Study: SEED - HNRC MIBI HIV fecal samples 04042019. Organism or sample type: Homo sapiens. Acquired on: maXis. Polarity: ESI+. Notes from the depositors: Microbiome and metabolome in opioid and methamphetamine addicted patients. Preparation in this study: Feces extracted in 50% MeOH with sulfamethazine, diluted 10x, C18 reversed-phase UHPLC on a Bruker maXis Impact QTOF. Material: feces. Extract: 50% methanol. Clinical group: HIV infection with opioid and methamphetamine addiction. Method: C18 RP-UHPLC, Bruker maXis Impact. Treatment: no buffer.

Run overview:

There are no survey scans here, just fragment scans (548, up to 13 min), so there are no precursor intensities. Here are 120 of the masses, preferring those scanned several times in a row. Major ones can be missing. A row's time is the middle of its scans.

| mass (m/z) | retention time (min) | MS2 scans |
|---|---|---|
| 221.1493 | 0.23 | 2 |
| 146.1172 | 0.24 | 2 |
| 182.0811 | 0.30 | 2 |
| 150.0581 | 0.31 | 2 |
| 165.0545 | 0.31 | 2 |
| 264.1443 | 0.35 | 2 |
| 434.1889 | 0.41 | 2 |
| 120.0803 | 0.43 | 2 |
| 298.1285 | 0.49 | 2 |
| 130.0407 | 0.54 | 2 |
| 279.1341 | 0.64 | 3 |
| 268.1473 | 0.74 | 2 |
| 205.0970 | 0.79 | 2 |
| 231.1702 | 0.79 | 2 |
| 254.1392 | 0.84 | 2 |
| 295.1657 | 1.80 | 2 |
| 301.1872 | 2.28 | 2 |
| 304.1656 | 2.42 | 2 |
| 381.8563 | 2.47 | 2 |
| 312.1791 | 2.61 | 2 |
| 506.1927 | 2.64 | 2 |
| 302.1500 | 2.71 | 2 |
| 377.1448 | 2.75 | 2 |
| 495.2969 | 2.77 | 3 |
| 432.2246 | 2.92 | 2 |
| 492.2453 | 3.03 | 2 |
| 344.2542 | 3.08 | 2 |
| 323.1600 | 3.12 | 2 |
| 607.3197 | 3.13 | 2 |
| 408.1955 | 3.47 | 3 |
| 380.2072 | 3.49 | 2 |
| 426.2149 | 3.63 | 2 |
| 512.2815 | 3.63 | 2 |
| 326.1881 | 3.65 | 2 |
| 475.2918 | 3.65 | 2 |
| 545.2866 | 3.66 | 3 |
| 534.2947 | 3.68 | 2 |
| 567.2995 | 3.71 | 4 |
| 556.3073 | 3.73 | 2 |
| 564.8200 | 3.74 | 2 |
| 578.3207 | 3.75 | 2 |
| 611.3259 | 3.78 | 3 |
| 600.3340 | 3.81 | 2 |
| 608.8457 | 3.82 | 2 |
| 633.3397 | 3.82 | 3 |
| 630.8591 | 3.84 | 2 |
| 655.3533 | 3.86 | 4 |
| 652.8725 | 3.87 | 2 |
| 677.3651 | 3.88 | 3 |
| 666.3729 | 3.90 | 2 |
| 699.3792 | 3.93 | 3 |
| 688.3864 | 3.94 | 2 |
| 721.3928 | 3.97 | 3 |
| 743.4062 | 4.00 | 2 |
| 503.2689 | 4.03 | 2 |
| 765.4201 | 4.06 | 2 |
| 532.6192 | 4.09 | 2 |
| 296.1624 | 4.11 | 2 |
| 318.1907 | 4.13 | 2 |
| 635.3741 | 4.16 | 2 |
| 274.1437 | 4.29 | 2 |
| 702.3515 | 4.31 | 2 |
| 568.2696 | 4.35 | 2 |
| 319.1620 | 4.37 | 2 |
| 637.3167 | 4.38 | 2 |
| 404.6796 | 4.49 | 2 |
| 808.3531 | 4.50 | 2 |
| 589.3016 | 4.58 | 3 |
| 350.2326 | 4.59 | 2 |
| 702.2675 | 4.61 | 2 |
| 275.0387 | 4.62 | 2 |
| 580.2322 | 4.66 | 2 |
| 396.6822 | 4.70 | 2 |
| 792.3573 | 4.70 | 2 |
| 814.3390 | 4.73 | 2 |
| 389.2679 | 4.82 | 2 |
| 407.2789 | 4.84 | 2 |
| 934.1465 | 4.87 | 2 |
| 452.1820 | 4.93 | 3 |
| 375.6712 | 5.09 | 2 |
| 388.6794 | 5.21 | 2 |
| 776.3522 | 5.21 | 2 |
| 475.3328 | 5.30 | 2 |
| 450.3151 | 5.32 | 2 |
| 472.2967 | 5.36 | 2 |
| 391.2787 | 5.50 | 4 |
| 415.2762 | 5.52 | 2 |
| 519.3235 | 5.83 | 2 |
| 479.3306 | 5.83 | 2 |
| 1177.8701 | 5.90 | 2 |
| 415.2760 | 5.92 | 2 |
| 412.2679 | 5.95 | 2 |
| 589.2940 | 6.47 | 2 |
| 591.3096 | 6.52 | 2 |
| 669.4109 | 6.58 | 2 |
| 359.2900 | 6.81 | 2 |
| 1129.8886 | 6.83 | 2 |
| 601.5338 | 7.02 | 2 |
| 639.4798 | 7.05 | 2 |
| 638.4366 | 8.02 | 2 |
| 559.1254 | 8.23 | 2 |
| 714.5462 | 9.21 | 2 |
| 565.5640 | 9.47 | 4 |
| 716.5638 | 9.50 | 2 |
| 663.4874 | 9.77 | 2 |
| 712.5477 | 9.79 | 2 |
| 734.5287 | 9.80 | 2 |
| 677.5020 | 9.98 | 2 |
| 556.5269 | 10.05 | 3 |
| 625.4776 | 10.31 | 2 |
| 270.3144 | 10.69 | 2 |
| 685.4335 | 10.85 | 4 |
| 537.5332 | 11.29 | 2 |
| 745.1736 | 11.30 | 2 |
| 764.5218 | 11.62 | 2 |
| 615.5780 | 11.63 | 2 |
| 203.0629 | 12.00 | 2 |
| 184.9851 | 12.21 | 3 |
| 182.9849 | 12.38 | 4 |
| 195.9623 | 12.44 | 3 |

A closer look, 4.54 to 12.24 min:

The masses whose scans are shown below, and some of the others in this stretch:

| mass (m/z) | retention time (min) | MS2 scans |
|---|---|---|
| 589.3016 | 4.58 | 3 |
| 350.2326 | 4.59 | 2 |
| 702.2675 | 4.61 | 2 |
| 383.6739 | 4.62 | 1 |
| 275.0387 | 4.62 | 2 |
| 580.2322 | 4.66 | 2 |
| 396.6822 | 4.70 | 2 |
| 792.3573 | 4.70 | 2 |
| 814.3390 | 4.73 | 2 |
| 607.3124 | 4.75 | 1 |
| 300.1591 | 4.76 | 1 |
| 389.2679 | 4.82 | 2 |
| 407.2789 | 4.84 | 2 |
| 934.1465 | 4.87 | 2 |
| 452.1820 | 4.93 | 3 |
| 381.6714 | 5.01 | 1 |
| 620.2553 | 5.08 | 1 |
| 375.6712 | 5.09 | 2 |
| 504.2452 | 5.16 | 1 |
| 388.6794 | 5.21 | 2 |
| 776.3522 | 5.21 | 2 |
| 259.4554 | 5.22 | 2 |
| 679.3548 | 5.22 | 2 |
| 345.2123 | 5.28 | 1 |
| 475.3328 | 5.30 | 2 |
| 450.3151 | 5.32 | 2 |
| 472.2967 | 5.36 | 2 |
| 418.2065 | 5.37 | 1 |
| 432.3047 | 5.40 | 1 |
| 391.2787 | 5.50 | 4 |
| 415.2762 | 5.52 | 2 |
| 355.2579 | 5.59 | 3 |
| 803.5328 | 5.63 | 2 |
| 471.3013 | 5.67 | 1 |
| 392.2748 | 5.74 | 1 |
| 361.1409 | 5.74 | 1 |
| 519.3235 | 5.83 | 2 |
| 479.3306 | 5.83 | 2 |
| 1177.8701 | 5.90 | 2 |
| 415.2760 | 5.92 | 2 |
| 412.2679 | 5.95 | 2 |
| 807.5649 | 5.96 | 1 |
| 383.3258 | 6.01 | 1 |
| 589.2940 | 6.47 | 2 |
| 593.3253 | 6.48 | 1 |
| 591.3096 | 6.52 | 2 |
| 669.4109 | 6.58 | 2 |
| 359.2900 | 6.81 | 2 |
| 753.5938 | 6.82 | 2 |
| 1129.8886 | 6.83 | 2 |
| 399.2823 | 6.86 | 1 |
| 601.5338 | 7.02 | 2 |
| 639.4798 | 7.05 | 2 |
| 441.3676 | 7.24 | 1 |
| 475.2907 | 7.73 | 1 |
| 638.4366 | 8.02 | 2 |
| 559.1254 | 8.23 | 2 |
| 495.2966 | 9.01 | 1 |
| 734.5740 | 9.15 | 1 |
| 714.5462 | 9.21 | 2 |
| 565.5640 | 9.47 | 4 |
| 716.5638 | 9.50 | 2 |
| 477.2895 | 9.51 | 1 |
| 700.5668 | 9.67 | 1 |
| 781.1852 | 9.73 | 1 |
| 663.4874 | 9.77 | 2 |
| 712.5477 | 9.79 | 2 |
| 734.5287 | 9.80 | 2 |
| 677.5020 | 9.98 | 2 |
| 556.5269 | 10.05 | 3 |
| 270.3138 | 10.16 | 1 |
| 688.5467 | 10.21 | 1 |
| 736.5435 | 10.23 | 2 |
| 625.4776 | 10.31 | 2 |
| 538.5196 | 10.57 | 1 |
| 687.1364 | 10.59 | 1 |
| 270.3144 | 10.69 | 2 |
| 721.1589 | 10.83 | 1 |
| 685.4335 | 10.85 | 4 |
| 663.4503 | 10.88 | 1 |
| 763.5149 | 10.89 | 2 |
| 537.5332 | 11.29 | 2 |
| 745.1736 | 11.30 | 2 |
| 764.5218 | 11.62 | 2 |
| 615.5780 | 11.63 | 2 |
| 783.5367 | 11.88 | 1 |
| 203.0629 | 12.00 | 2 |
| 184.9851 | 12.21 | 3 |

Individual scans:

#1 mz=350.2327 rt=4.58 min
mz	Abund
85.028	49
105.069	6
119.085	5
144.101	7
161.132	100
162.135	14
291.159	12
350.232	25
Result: Ion formula C20H32NO4+; adduct and structure open. Estimated probability 1.00. Class: Fatty Acyls.
Peak assignments: 350.232: C20H32NO4+ (precursor) | 291.159: C17H23O4+ | 161.132: C12H17+ | 144.101: C7H14NO2+ | 119.085: C9H11+ | 105.069: C8H9+ | 85.028: C4H5O2+

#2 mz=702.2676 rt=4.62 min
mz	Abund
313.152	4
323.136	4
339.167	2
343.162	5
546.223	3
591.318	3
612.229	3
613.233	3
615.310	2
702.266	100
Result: Unassigned.

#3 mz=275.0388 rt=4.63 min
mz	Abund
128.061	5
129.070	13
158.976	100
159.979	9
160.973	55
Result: Ion formula probably C16H13Cl2+. Estimated probability 0.80.
Peak assignments: 158.976: C7H5Cl2+ | 129.070: C10H9+

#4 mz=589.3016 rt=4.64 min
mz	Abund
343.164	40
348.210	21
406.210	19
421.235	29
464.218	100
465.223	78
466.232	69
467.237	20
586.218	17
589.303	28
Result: C33H41N4O6+; most likely C33H40N4O6 as [M+H]+. No structure assigned. Estimated probability 0.84.
Peak assignments: 589.303: C33H41N4O6+ (precursor) | 466.232: C26H32N3O5+ | 465.223: C28H33O6+ | 406.210: C24H28N3O3+ | 348.210: C15H30N3O6+ | 343.164: C19H23N2O4+
Chance of each structure for C33H40N4O6 [M+H]+: CC=C1C(=CC2=NC(=Cc3[nH]c(CC4NC(=O)C(CC)=C4C)c(C)c3CCC(=O)O)C(CCC(=O)O)=C2C)NC(=O)C1C (in silico), p=0.13 | something else, p=0.87

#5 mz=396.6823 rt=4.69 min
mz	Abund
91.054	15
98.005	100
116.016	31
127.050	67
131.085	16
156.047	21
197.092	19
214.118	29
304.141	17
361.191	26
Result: By mass alone: 131.085 C10H11+, 91.054 C7H7+. Commonly read as 91.054 (benzyl or tropylium), though other structures fit.

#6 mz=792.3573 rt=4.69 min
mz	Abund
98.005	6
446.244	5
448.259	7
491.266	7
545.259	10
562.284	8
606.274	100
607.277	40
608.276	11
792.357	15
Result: Tentatively CN(Cc1csc(C(C)(C)O)n1)C(=O)NC(CCN1CCOCC1)C(=O)NC(CCC(Cc1ccccc1)NC(=O)OCc1cncs1)Cc1ccccc1 (C40H53N7O6S2, [M+H]+). Estimated probability 0.60. Class: Carboxylic acids and derivatives.
Peak assignments: 792.357: C40H54N7O6S2+ (precursor) | 98.005: C4H4NS+
Chance of each structure for C40H53N7O6S2 [M+H]+: CN(Cc1csc(C(C)(C)O)n1)C(=O)NC(CCN1CCOCC1)C(=O)NC(CCC(Cc1ccccc1)NC(=O)OCc1cncs1)Cc1ccccc1, p=0.60 | CC(CO)c1nc(CN(C)C(=O)NC(CCN2CCOCC2)C(=O)NC(CCC(Cc2ccccc2)NC(=O)OCc2cncs2)Cc2ccccc2)cs1 (in silico), p=0.04 | something else, p=0.36

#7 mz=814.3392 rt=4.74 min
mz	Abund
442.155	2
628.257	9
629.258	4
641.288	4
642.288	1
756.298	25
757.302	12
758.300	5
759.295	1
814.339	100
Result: Appears at about the same time as scan 6, and the two masses fit one molecule, C40H53N7O6S2, as [M+H]+ there and [M+Na]+ here. That would make the ion C40H53N7NaO6S2+.

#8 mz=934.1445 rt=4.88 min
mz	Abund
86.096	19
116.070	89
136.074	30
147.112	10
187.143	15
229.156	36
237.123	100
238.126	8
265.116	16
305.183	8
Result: By mass alone: 116.070 C5H10NO2+, 86.096 C5H12N+. Commonly read as 86.096 (leucine or isoleucine immonium), though other structures fit.

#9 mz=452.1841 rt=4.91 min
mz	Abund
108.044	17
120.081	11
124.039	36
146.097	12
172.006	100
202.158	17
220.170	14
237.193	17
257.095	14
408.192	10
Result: Ion formula probably C21H30N3O6S+. Estimated probability 0.67.
Peak assignments: 408.192: C20H30N3O4S+ | 220.170: C14H22NO+ | 202.158: C14H20N+ | 172.006: C6H6NO3S+ | 146.097: C10H12N+ | 124.039: C6H6NO2+ | 120.081: C8H10N+ | 108.044: C6H6NO+

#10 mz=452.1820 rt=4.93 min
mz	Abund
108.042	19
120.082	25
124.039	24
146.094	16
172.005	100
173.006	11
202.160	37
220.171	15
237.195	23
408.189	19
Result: Ion formula probably C21H30N3O6S+. Estimated probability 0.67.
Peak assignments: 237.195: C14H25N2O+ | 202.160: C14H20N+ | 172.005: C6H6NO3S+ | 124.039: C6H6NO2+ | 120.082: C8H10N+

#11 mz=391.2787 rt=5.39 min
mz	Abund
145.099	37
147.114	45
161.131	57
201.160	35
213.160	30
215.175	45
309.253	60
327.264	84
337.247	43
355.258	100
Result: Candidate ion formulas, none certain: C19H39N2O6+ 0.39. Losses from the precursor: 2 H2O to 355.258, 3 H2O to 337.247, CH2O2 + H2O to 327.264.

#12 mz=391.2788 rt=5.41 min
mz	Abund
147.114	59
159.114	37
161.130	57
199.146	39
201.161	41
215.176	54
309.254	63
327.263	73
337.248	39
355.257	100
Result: Losses from the precursor: 2 H2O to 355.257, 3 H2O to 337.248, CH2O2 + H2O to 327.263.

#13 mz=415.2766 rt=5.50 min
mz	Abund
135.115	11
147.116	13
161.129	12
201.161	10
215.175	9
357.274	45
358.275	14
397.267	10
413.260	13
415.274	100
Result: Losses from the precursor: H2O to 397.267. By mass alone: 147.116 C11H15+.

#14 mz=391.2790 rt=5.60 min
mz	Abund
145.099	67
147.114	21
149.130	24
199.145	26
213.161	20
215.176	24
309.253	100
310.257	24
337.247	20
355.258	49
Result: Losses from the precursor: 2 H2O to 355.258, 3 H2O to 337.247.

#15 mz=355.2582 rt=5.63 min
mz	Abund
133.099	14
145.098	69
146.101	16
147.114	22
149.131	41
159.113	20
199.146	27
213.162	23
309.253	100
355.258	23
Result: Losses from the precursor: CH2O2 to 309.253.

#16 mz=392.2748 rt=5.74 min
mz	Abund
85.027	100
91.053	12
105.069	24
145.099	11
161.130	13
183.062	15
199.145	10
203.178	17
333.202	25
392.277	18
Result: Ion formula probably C21H39NNaO4+. This ion alone may not settle the call. Estimated probability 0.84.
Peak assignments: 392.277: C21H39NNaO4+ (precursor) | 333.202: C18H30NaO4+ | 183.062: C7H12NaO4+ | 105.069: C8H9+ | 91.053: C7H7+ | 85.027: C4H5O2+

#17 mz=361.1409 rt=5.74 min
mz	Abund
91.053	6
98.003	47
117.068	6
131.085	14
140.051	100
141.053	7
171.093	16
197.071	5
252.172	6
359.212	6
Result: By mass alone: 131.085 C10H11+.

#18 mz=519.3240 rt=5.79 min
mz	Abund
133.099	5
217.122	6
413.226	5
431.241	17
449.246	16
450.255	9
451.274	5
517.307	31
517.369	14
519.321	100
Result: Candidate ion formulas, none certain: C25H47N2O9+ 0.12.

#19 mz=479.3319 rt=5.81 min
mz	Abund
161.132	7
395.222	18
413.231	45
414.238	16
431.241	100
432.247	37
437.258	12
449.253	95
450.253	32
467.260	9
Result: Ion formula probably C28H47O6+. This scan alone may not settle the call. Much of the strong signal is not assigned to this ion.

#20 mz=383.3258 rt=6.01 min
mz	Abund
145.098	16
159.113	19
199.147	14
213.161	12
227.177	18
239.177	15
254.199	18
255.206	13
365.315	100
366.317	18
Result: Candidate ion formulas, none certain: C22H43N2O3+ 0.93. Top candidate: [M+H]+ of C22H42N2O3. Assuming C22H43N2O3+: fragment formulas: 365.315 C22H41N2O2+, 255.206 C14H27N2O2+, 199.147 C15H19+, 159.113 C7H15N2O2+. Losses from the precursor: H2O to 365.315.

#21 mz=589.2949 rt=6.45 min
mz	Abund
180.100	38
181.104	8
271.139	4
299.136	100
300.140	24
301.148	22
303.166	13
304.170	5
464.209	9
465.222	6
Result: [M+H]+ of C33H40N4O6; a weak lead is C=CC1=C(C)C(Cc2[nH]c(Cc3[nH]c(C=C4NC(=O)C(C)=C4CC)c(C)c3CCC(=O)O)c(CCC(=O)O)c2C)NC1=O or something close to it. Estimated probability 0.51.
Peak assignments: 465.222: C28H33O6+ | 303.166: C12H23N4O5+ | 301.148: C12H21N4O5+ | 271.139: C11H19N4O4+

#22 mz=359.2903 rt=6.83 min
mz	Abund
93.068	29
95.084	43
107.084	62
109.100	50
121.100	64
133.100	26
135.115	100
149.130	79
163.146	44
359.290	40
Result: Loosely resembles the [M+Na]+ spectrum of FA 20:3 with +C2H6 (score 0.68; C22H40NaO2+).

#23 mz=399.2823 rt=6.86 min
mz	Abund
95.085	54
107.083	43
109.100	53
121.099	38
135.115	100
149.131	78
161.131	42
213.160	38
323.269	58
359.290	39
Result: Tentatively Lithocholic acid, CC(CCC(=O)O)C1CCC2C3CCC4CC(O)CCC4(C)C3CCC12C (C24H40O3, [M+Na]+). Estimated probability 0.50. Class: Steroids and steroid derivatives.
Peak assignments: 161.131: C12H17+ | 149.131: C11H17+ | 95.085: C7H11+
Chance of each structure for C24H40O3 [M+Na]+: Lithocholic acid, CC(CCC(=O)O)C1CCC2C3CCC4CC(O)CCC4(C)C3CCC12C, p=0.50 | CC(CCC(=O)O)C1CCC2C3CCC4CCCCC4(C)C3C(O)CC12C, p=0.10 | 7alpha-Hydroxy-5beta-cholan-24-oic Acid, CC(CCC(=O)O)C1CCC2C3C(O)CC4CCCCC4(C)C3CCC12C, p=0.09 | CC(CCC(=O)O)C1CCC2C3CC(O)C4CCCCC4(C)C3CCC12C, p=0.04 | CC(CCC(=O)O)C1CCC2C3CCC4CC(O)CCC4C3CCCC12C, p=0.04 | something else, p=0.23

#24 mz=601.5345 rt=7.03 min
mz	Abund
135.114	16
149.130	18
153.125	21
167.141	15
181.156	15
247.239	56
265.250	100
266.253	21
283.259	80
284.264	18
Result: No confident match or formula.

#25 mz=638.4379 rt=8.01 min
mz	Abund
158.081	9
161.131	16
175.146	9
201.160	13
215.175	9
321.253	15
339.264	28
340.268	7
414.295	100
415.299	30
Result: Ion formula probably C39H60NO6+. Estimated probability 0.76.
Peak assignments: 339.264: C24H35O+ | 175.146: C13H19+ | 158.081: C7H12NO3+

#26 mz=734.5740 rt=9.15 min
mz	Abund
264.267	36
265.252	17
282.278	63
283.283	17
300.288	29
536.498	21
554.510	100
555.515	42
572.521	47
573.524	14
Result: C40H80NO10+; most likely C40H79NO10 as [M+H]+. No structure assigned. Estimated probability 0.99. Class: Sphingolipids.
Peak assignments: 572.521: C34H70NO5+ | 554.510: C34H68NO4+ | 536.498: C34H66NO3+ | 300.288: C18H38NO2+ | 282.278: C18H36NO+ | 265.252: C18H33O+ | 264.267: C18H34N+

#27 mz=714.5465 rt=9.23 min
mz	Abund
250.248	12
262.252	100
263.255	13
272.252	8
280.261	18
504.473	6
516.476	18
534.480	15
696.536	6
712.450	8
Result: Tentatively the lipid HexCer 34:2;O3 (C40H75NO9, [M+H]+). Estimated probability 0.52.
Peak assignments: 696.536: C40H74NO8+ | 516.476: C34H62NO2+ | 504.473: C33H62NO2+ | 280.261: C18H34NO+ | 262.252: C18H32N+

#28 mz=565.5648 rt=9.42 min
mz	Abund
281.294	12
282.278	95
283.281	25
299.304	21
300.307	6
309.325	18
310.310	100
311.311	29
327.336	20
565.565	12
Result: [M+H]+ of C36H72N2O2; probably N-[2-(hexadecanoylamino)ethyl]octadecanamide, CCCCCCCCCCCCCCCCCC(=O)NCCNC(=O)CCCCCCCCCCCCCCC or a near isomer. Estimated probability 0.73.
Peak assignments: 565.565: C36H73N2O2+ (precursor) | 327.336: C20H43N2O+ | 310.310: C20H40NO+ | 309.325: C20H41N2+ | 299.304: C18H39N2O+ | 282.278: C18H36NO+ | 281.294: C18H37N2+

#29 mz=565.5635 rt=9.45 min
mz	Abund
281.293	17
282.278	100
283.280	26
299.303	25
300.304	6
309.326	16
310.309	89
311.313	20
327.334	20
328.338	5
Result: [M+H]+ of C36H72N2O2; probably N-[2-(hexadecanoylamino)ethyl]octadecanamide, CCCCCCCCCCCCCCCCCC(=O)NCCNC(=O)CCCCCCCCCCCCCCC or a near isomer. Estimated probability 0.73.
Peak assignments: 327.334: C20H43N2O+ | 310.309: C20H40NO+ | 309.326: C20H41N2+ | 299.303: C18H39N2O+ | 282.278: C18H36NO+ | 281.293: C18H37N2+

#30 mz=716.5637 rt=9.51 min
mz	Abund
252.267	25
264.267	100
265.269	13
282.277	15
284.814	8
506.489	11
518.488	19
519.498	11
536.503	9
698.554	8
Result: Probably HexCer 34:1;O3, C40H77NO9, as [M+H]+. Estimated probability 0.71.
Peak assignments: 698.554: C40H76NO8+ | 536.503: C34H66NO3+ | 518.488: C34H64NO2+ | 506.489: C33H64NO2+ | 282.277: C18H36NO+ | 264.267: C18H34N+ | 252.267: C17H34N+

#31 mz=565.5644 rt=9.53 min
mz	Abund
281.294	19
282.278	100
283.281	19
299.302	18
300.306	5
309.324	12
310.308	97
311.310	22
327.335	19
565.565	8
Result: [M+H]+ of C36H72N2O2; probably N-[2-(hexadecanoylamino)ethyl]octadecanamide, CCCCCCCCCCCCCCCCCC(=O)NCCNC(=O)CCCCCCCCCCCCCCC or a near isomer. Estimated probability 0.73.
Peak assignments: 565.565: C36H73N2O2+ (precursor) | 327.335: C20H43N2O+ | 310.308: C20H40NO+ | 309.324: C20H41N2+ | 299.302: C18H39N2O+ | 282.278: C18H36NO+ | 281.294: C18H37N2+

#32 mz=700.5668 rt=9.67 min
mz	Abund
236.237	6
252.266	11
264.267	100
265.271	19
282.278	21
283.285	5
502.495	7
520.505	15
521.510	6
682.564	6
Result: C40H77NO8, [M+H]+: HexCer 18:1;O2/16:0 or an isomer (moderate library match).
Peak assignments: 682.564: C40H76NO7+ | 520.505: C34H66NO2+ | 502.495: C34H64NO+ | 282.278: C18H36NO+ | 264.267: C18H34N+ | 252.266: C17H34N+

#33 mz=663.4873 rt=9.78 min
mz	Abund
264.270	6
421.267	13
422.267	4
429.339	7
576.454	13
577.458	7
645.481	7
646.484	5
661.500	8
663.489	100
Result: [M+Na]+ of C36H68N2O7; a weak lead is Topostin D (D640), CCCCCCCCCCCCCC(CC(=O)NCC(=O)NC(CO)C(=O)O)OC(=O)CCCCCCCCCCCC(C)C or something close to it. Estimated probability 0.52.
Peak assignments: 663.489: C36H68N2NaO7+ (precursor) | 645.481: C36H66N2NaO6+ | 577.458: C34H61N2O5+ | 576.454: C33H63NNaO5+ | 421.267: C21H38N2NaO5+ | 264.270: C18H34N+

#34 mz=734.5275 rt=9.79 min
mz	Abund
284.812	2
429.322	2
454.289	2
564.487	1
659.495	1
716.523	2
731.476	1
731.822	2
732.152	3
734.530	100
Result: C44H73NNaO6+; most likely C44H73NO6 as [M+Na]+. No structure assigned. This scan alone may not settle the call. Estimated probability 0.81.
Peak assignments: 734.530: C44H73NNaO6+ (precursor) | 716.523: C44H71NNaO5+ | 659.495: C42H68NaO4+ | 454.289: C26H41NNaO4+
Chance of each structure for C44H73NO6 [M+Na]+: CCCCCC=CCC=CCCCCCCCC(=O)OC1CCC2(C)C(CCC3C2CC(O)C2(C)C(C(C)CCC(=O)NCC(=O)O)CCC32)C1, p=0.39 | CCCCCC=CCC=CCCCCCCCC(=O)OC1CCC2(C)C(C1)CC(O)C1C2CCC2(C)C(C(C)CCC(=O)NCC(=O)O)CCC12 (in silico), p=0.05 | something else, p=0.56

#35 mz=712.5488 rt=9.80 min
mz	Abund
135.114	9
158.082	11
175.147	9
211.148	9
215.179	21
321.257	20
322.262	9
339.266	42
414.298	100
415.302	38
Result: Appears at about the same time as scan 34, and together they fit one molecule, C44H73NO6, as [M+Na]+ there and [M+H]+ here. [M+H]+ of C44H73NO6; a weak lead is CCCCCC=CCC=CCCCCCCCC(=O)OC1CCC2(C)C(CCC3C2CC(O)C2(C)C(C(C)CCC(=O)NCC(=O)O)CCC32)C1 or something close to it. Estimated probability 0.58.
Peak assignments: 414.298: C26H40NO3+ | 339.266: C24H35O+ | 321.257: C24H33+ | 215.179: C16H23+ | 211.148: C16H19+ | 175.147: C13H19+ | 158.082: C7H12NO3+

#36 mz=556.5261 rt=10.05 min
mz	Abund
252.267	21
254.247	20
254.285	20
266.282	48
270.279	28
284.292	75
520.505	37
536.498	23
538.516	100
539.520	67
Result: Probably Cer 34:0;O3, C34H69NO4, as [M+H]+. Estimated probability 0.84.
Peak assignments: 538.516: C34H68NO3+ | 520.505: C34H66NO2+ | 284.292: C18H38NO+ | 270.279: C17H36NO+ | 266.282: C18H36N+ | 254.285: C17H36N+ | 254.247: C16H32NO+ | 252.267: C17H34N+

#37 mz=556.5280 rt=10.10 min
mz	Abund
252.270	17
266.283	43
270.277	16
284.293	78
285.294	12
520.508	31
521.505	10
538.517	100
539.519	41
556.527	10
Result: Probably Cer 34:0;O3, C34H69NO4, as [M+H]+. Estimated probability 0.85.
Peak assignments: 556.527: C34H70NO4+ (precursor) | 538.517: C34H68NO3+ | 520.508: C34H66NO2+ | 284.293: C18H38NO+ | 270.277: C17H36NO+ | 266.283: C18H36N+ | 252.270: C17H34N+

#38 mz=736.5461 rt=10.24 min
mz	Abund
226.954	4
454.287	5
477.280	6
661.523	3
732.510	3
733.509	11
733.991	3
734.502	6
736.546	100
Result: Ion formula probably C44H75NNaO6+. This scan alone may not settle the call.

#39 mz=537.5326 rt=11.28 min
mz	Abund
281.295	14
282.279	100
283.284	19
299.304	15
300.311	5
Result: [M+H]+ of C34H68N2O2; a weak lead is N-[2-(hexadecanoylamino)ethyl]hexadecanamide, CCCCCCCCCCCCCCCC(=O)NCCNC(=O)CCCCCCCCCCCCCCC or something close to it. Estimated probability 0.68.
Peak assignments: 299.304: C18H39N2O+ | 282.279: C18H36NO+ | 281.295: C18H37N2+

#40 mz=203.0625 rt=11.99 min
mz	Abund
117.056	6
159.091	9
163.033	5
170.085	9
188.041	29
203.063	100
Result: C11H11N2S+; most likely C11H10N2S as [M+H]+. No structure assigned. Estimated probability 0.80. Class: Benzimidazoles.
Peak assignments: 203.063: C11H11N2S+ (precursor) | 163.033: C8H7N2S+ | 159.091: C10H11N2+
Chance of each structure: 1,6-dimethyl-[1,3]thiazolo[3,2-a]benzimidazole, Cc1ccc2c(c1)nc1scc(C)n12 as [M+H]+, p=0.27 | 1,4-dimethyl-[1,3]thiazolo[3,2-a]benzimidazol-4-ium, Cc1csc2n1c1ccccc1[n+]2C as [M]+, p=0.15 | Cc1ccc2nc3scc(C)n3c2c1 as [M+H]+ (in silico), p=0.10 | something else, p=0.48

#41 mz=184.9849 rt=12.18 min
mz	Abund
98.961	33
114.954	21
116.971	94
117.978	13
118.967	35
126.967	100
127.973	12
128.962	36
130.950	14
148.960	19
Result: Likely inorganic or metal-containing ion. Estimated probability 0.80.

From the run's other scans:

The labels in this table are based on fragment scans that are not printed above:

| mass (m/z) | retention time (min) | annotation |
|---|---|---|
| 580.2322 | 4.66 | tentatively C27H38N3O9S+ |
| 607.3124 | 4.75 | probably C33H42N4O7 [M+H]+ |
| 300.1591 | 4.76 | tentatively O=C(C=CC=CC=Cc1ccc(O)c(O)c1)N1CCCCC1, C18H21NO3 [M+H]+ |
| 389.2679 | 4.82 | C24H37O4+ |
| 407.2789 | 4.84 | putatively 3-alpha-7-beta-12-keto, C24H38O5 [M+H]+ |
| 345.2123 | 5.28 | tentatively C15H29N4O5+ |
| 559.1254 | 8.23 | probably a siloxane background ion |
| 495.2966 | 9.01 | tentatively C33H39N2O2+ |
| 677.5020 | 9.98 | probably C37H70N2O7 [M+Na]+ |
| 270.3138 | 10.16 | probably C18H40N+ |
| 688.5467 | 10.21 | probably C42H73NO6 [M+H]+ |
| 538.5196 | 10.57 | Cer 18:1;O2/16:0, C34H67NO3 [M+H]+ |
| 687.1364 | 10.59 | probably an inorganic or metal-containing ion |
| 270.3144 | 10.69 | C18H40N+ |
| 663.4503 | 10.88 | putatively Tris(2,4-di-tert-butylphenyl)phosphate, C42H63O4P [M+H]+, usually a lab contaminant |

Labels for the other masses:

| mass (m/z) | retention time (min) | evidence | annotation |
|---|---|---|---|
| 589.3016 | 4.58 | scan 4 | probably C33H40N4O6 [M+H]+ |
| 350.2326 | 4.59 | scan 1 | C20H32NO4+ |
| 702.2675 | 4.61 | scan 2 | no label |
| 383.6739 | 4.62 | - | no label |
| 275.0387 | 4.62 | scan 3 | tentatively C16H13Cl2+ |
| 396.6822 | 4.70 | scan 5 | no label |
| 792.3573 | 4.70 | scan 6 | tentatively CN(Cc1csc(C(C)(C)O)n1)C(=O)NC(CCN1CCOCC1)C(=O)NC(CCC(Cc1ccccc1)NC(=O)OCc1cncs1)Cc1ccccc1, C40H53N7O6S2 [M+H]+ |
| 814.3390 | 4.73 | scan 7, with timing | probably [M+Na]+ of the molecule that gives 792.3573 (C40H53N7O6S2) |
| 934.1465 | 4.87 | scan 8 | no label |
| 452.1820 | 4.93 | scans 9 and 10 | tentatively C21H30N3O6S+ |
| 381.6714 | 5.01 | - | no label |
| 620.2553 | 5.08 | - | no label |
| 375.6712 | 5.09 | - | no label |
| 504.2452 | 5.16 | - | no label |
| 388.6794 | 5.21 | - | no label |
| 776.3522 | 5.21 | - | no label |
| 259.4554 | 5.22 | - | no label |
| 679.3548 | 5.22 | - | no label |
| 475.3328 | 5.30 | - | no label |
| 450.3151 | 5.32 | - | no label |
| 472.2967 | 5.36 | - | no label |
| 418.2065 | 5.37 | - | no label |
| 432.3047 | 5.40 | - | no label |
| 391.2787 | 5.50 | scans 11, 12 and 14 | no label |
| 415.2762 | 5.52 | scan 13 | no label |
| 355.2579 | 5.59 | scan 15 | no label |
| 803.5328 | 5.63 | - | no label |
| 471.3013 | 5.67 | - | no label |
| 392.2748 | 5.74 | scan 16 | tentatively C21H39NNaO4+ |
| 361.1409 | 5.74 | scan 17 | no label |
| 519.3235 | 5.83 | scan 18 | no label |
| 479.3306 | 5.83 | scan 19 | tentatively C28H47O6+ (the spectrum may be mixed) |
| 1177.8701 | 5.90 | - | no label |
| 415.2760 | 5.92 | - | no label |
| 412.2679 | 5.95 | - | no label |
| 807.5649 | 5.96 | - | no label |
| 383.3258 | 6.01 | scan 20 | no label |
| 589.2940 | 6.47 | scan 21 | tentatively C=CC1=C(C)C(Cc2[nH]c(Cc3[nH]c(C=C4NC(=O)C(C)=C4CC)c(C)c3CCC(=O)O)c(CCC(=O)O)c2C)NC1=O or an isomer, C33H40N4O6 [M+H]+ |
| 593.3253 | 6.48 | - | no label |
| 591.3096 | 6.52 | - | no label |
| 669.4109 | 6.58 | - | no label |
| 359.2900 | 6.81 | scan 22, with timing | probably [M+H-H2O]+ of the molecule that gives 399.2823 (tentatively Lithocholic acid) |
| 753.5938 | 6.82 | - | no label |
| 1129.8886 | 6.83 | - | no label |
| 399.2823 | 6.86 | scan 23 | tentatively Lithocholic acid, C24H40O3 [M+Na]+ |
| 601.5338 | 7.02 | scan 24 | no label |
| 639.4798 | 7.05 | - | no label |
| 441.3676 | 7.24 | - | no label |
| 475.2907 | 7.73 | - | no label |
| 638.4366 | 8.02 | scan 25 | tentatively C39H60NO6+ |
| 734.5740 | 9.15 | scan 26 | probably C40H79NO10 [M+H]+ |
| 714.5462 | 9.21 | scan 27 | tentatively HexCer 34:2;O3, C40H75NO9 [M+H]+ |
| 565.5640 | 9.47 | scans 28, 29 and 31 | likely N-[2-(hexadecanoylamino)ethyl]octadecanamide or an isomer, C36H72N2O2 [M+H]+, usually a lab contaminant |
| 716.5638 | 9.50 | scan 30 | likely HexCer 34:1;O3, C40H77NO9 [M+H]+ |
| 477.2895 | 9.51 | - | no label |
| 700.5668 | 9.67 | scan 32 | tentatively HexCer 18:1;O2/16:0 or an isomer, C40H77NO8 [M+H]+ |
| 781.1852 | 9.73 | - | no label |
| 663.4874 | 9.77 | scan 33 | tentatively Topostin D (D640) or an isomer, C36H68N2O7 [M+Na]+ |
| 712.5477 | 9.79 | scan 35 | tentatively CCCCCC=CCC=CCCCCCCCC(=O)OC1CCC2(C)C(CCC3C2CC(O)C2(C)C(C(C)CCC(=O)NCC(=O)O)CCC32)C1 or an isomer, C44H73NO6 [M+H]+ |
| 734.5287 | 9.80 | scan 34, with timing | probably [M+Na]+ of the molecule that gives 712.5477 (C44H73NO6) |
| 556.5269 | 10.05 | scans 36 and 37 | likely Cer 34:0;O3, C34H69NO4 [M+H]+ |
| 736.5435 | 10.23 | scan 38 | tentatively C44H75NNaO6+ |
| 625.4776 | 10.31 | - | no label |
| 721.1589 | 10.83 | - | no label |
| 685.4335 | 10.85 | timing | probably [M+Na]+ of the molecule that gives 663.4503 (putatively Tris(2,4-di-tert-butylphenyl)phosphate), usually a lab contaminant |
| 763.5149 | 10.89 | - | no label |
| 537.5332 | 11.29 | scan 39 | tentatively N-[2-(hexadecanoylamino)ethyl]hexadecanamide or an isomer, C34H68N2O2 [M+H]+, usually a lab contaminant |
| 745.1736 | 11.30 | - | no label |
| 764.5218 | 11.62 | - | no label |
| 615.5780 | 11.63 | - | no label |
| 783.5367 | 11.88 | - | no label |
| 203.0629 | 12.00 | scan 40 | probably C11H10N2S [M+H]+ |
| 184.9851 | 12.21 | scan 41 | probably an inorganic or metal-containing ion |

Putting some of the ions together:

- At 4.70 min, 2 masses probably come from one molecule, tentatively CN(Cc1csc(C(C)(C)O)n1)C(=O)NC(CCN1CCOCC1)C(=O)NC(CCC(Cc1ccccc1)NC(=O)OCc1cncs1)Cc1ccccc1 (C40H53N7O6S2): 792.3573 [M+H]+ and 814.3390 [M+Na]+.
- At 6.86 min, 2 masses probably come from one molecule, tentatively Lithocholic acid (C24H40O3): 399.2823 [M+Na]+ and 359.2900 [M+H-H2O]+.
- At 9.79 min, 2 masses probably come from one molecule, tentatively CCCCCC=CCC=CCCCCCCCC(=O)OC1CCC2(C)C(CCC3C2CC(O)C2(C)C(C(C)CCC(=O)NCC(=O)O)CCC32)C1 or an isomer (C44H73NO6): 712.5477 [M+H]+ and 734.5287 [M+Na]+.
- At 10.88 min, 2 masses probably come from one molecule, putatively Tris(2,4-di-tert-butylphenyl)phosphate (C42H63O4P), usually a lab contaminant: 663.4503 [M+H]+ and 685.4335 [M+Na]+.